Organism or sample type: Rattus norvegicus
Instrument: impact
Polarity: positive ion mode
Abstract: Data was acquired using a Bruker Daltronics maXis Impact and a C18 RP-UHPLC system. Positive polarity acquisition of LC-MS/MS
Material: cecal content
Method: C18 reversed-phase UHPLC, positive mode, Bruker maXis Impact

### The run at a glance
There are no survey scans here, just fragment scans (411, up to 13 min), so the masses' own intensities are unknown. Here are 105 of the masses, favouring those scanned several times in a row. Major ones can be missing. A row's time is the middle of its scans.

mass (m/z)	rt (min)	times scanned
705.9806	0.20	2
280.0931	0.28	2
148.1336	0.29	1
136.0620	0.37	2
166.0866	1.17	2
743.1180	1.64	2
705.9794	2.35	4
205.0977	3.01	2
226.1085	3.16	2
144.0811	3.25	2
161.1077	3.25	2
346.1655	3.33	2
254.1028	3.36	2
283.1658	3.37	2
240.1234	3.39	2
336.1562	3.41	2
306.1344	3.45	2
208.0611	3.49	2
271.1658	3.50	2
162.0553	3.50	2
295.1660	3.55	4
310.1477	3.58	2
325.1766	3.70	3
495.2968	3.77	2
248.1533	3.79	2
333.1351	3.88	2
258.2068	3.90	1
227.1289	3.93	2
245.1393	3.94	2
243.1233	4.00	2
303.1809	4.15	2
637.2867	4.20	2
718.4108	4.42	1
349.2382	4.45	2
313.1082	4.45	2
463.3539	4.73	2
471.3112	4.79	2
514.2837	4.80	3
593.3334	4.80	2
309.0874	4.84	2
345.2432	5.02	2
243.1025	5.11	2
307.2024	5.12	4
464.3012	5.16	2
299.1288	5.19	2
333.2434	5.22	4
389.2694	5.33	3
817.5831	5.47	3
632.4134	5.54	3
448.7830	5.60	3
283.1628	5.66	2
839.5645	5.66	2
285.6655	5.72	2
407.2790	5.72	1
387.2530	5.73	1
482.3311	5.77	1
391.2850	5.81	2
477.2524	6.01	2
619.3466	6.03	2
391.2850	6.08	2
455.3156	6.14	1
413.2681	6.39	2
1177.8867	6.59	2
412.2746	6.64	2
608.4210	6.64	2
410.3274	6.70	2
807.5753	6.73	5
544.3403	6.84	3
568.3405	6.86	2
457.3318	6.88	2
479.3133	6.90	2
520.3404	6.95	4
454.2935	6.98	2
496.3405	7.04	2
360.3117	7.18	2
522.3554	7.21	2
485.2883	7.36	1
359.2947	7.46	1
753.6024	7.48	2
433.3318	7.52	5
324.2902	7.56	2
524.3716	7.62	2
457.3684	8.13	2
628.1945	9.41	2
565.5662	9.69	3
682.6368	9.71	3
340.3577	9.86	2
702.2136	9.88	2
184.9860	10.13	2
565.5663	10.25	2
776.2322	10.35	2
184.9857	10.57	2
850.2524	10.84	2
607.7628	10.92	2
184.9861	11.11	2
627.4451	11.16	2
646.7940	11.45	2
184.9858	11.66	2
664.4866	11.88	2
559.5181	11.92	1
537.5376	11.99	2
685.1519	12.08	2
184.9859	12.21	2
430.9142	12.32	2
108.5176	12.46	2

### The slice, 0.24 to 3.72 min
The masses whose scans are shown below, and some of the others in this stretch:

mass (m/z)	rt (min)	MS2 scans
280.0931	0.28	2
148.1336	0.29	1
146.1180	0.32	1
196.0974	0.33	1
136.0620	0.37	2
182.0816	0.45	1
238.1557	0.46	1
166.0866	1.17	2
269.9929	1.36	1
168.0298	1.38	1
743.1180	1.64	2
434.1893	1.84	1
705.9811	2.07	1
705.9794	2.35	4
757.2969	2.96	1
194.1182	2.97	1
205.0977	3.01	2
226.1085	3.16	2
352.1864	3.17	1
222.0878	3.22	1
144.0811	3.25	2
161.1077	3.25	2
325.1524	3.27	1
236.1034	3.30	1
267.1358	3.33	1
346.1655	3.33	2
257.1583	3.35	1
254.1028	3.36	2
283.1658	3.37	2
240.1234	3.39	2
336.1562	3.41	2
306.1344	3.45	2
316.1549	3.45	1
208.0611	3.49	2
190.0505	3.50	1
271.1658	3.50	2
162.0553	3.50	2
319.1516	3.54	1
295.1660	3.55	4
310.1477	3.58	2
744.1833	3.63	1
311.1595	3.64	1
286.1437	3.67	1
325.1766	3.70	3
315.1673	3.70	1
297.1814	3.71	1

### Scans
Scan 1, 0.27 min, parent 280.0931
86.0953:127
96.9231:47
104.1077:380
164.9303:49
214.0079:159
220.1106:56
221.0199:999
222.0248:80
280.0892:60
[M+Na]+ of C8H20NO6P; probably Glycero-3-phosphocholine, C[N+](C)(C)CCOP(=O)([O-])OCC(O)CO or a near isomer. This scan alone may not settle the call.
Chance of each structure for C8H20NO6P [M+Na]+:
  Glycero-3-phosphocholine, C[N+](C)(C)CCOP(=O)([O-])OCC(O)CO (0.42)
  beta-glycerylphosphocholine, C[N+](C)(C)CCOP(=O)([O-])OC(CO)CO (0.09)
  other (0.49)

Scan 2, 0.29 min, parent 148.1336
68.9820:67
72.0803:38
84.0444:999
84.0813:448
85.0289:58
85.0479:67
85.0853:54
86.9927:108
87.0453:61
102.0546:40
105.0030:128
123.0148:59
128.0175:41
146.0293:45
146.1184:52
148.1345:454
Low-mass fragments fit 146.1184 C7H16NO2+.

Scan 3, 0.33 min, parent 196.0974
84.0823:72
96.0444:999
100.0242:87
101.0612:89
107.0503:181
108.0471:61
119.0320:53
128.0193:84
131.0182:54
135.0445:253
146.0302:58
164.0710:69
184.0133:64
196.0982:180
Ion formula probably C10H14NO3+. The call may need more than this one scan.

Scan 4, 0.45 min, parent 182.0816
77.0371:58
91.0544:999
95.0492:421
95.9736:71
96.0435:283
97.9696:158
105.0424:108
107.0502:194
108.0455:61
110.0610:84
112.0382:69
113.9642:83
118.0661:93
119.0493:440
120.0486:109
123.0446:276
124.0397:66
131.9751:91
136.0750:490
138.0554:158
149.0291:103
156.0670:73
[M+H]+ of C9H11NO3, probably Tyrosine, NC(Cc1ccc(O)cc1)C(=O)O. Class: Carboxylic acids and derivatives.
Chance of each structure for C9H11NO3 [M+H]+:
  Tyrosine, NC(Cc1ccc(O)cc1)C(=O)O (0.86)
  other (0.14)

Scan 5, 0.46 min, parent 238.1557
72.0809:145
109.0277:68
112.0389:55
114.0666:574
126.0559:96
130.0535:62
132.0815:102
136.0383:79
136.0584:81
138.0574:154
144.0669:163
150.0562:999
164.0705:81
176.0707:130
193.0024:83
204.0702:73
Low-mass fragments fit 132.0815 C9H10N+, 126.0559 C6H8NO2+, 112.0389 C5H6NO2+, 72.0809 C4H10N+.

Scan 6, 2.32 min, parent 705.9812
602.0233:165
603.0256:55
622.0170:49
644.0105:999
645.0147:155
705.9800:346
Unknown.

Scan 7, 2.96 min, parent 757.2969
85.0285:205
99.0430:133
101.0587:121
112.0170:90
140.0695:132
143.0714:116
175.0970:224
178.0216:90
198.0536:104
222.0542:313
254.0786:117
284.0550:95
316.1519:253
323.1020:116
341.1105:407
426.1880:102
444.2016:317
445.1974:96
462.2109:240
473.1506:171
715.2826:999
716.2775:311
Low-mass fragments fit 85.0285 C4H5O2+.

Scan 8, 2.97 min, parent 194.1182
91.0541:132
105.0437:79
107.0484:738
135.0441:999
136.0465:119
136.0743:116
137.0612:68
The ion is C11H16NO2+. This scan alone may not settle the call.

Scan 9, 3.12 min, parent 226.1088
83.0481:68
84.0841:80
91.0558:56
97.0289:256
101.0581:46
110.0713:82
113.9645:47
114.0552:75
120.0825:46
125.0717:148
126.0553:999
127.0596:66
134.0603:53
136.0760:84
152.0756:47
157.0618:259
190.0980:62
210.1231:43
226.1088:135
Ion C11H16NO4+, likely [M+H]+ of C11H15NO4; structure open. This scan alone may not settle the call.
Chance of each structure for C11H15NO4 [M+H]+:
  5-(3-hydroxy-2-methyl-4-oxo-1-pyridinyl)pentanoic acid, Cc1c(O)c(=O)ccn1CCCCC(=O)O (0.18)
  other (0.82)

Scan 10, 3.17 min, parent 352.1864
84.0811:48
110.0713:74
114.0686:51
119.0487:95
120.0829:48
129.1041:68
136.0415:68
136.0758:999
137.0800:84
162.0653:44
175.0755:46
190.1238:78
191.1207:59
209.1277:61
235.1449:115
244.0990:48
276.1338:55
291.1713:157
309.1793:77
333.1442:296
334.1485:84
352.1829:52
Ion formula probably C17H26N3O5+.
Chance of each structure for C17H25N3O5 [M+H]+:
  Tyr-Val-Ala, CC(NC(=O)C(NC(=O)C(N)Cc1ccc(O)cc1)C(C)C)C(=O)O (0.21)
  Tyr-Ala-Val, CC(NC(=O)C(N)Cc1ccc(O)cc1)C(=O)NC(C(=O)O)C(C)C (0.07)
  Ala-Tyr-Val, CC(N)C(=O)NC(Cc1ccc(O)cc1)C(=O)NC(C(=O)O)C(C)C (0.03)
  other (0.69)

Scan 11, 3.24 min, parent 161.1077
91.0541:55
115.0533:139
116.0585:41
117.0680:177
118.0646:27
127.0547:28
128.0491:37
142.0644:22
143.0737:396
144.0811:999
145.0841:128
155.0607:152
[M+H]+ of C10H12N2, probably Tryptamine, NCCc1c[nH]c2ccccc12. Class: Indoles and derivatives.
Chance of each structure for C10H12N2 [M+H]+:
  Tryptamine, NCCc1c[nH]c2ccccc12 (0.83)
  other (0.17)

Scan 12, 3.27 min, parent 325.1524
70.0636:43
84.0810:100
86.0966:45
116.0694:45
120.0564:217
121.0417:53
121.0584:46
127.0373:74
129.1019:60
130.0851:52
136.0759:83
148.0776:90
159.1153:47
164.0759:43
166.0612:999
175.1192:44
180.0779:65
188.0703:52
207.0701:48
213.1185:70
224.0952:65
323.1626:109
Low-mass fragments fit 136.0759 C8H10NO+, 84.0810 C5H10N+.

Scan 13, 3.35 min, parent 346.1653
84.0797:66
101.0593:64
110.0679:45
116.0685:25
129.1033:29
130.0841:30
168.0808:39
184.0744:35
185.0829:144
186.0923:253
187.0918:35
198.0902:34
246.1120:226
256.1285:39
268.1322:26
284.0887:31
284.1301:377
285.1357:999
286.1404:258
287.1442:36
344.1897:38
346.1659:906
Tentative formulas, best first: C19H24NO5+, score 0.91. Top candidate: [M+H]+ of C19H23NO5.

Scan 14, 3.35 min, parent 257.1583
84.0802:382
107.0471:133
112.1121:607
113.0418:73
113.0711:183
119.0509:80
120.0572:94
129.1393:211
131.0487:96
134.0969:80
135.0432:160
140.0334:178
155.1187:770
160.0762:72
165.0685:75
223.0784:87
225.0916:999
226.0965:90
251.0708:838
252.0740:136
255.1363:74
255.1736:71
Low-mass fragments fit 129.1393 C7H17N2+, 84.0802 C5H10N+. Commonly read as 84.0802 (lysine or pipecolate immonium), though other structures fit.

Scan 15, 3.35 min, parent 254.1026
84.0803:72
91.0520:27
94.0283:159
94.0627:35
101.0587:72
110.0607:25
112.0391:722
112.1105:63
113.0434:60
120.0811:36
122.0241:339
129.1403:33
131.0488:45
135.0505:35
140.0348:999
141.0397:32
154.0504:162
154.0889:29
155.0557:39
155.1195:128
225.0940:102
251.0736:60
Ion C12H16NO5+, likely [M+H]+ of C12H15NO5; structure open.

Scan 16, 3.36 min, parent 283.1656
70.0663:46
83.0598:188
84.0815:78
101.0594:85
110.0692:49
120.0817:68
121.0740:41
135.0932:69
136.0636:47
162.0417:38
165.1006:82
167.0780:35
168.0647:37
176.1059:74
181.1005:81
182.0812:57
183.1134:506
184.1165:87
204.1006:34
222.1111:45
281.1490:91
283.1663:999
Tentative formulas, best first: C14H23N2O4+, score 0.28. Low-mass fragments fit 120.0817 C8H10N+, 84.0815 C5H10N+, 83.0598 C4H7N2+. Commonly read as 84.0815 (lysine or pipecolate immonium), though other structures fit.

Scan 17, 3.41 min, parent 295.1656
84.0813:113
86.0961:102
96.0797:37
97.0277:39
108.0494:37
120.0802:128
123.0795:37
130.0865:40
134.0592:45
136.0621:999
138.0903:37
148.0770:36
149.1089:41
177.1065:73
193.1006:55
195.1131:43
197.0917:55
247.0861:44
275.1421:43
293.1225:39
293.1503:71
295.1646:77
The ion is C15H23N2O4+. This scan alone may not settle the call.

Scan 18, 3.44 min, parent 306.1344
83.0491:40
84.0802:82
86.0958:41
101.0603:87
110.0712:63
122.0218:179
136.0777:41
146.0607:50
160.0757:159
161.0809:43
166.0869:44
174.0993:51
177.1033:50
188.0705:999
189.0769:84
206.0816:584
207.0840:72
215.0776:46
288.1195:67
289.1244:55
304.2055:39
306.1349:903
Ion formula probably C16H20NO5+.

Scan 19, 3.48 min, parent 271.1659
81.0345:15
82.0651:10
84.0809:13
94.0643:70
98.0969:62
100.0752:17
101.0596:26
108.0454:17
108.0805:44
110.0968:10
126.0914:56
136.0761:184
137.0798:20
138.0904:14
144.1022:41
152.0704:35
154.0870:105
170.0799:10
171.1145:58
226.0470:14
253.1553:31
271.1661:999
Ion C13H23N2O4+, likely [M+H]+ of C13H22N2O4; structure open.
Chance of each structure for C13H22N2O4 [M+H]+:
  O=C(O)CCCCN=CCC=NCCCCC(=O)O (in silico) (0.10)
  other (0.90)

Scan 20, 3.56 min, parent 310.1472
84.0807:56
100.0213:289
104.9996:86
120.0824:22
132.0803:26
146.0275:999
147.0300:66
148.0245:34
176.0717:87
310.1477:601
Ion formula probably C16H24NO3S+. This scan alone may not settle the call.
Chance of each structure for C16H23NO3S [M+H]+:
  CCC(C)(C)c1ccc(OCC2NC(C(=O)O)CS2)cc1 (0.21)
  Cc1ccc(C(C)(C)C)c(OCC2NC(C(=O)O)CS2)c1 (0.04)
  other (0.75)

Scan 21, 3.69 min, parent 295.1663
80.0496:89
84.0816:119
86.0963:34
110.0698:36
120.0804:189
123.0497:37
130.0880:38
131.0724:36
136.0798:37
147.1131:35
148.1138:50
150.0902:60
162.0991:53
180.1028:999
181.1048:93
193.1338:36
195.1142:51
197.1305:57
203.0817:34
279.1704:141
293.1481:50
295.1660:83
The ion is C15H23N2O4+. This scan alone may not settle the call.

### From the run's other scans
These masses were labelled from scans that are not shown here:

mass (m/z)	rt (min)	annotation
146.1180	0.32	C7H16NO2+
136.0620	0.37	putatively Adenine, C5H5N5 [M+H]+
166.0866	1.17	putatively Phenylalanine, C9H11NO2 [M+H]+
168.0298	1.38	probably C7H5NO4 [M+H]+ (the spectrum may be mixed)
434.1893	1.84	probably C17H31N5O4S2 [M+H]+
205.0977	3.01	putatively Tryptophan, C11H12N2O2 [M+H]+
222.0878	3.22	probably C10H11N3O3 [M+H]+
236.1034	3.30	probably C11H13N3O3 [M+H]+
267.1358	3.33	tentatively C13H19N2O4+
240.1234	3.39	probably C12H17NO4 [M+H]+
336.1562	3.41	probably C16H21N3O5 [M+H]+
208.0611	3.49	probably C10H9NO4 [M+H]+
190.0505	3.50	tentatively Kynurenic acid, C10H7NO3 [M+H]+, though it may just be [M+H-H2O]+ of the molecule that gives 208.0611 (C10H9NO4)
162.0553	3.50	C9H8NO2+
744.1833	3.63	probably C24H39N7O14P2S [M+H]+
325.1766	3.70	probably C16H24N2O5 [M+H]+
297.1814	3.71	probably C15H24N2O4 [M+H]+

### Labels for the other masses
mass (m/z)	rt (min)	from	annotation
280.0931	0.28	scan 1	likely Glycero-3-phosphocholine or an isomer, C8H20NO6P [M+Na]+
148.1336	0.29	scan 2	not assigned
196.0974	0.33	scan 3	tentatively C10H14NO3+
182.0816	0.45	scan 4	likely Tyrosine, C9H11NO3 [M+H]+
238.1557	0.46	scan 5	not assigned
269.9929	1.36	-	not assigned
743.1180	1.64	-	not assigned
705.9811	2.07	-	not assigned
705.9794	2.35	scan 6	not assigned
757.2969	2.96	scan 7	not assigned
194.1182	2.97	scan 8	probably C11H16NO2+
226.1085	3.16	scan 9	probably C11H15NO4 [M+H]+
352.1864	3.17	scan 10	tentatively C17H26N3O5+
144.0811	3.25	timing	probably [M+H-NH3]+ of the molecule that gives 161.1077 (likely Tryptamine)
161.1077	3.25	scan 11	likely Tryptamine, C10H12N2 [M+H]+
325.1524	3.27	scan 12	not assigned
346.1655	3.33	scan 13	not assigned
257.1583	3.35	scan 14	not assigned
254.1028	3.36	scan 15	probably C12H15NO5 [M+H]+
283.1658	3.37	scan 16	not assigned
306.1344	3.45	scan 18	tentatively C16H20NO5+
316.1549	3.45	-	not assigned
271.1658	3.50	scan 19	probably C13H22N2O4 [M+H]+
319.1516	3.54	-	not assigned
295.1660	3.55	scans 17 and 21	probably C15H23N2O4+
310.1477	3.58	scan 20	tentatively C16H24NO3S+
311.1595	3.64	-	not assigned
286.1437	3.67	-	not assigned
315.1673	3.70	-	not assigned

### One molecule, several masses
- At 3.25 min, 2 masses probably come from one molecule, likely Tryptamine (C10H12N2): 161.1077 [M+H]+ and 144.0811 [M+H-NH3]+.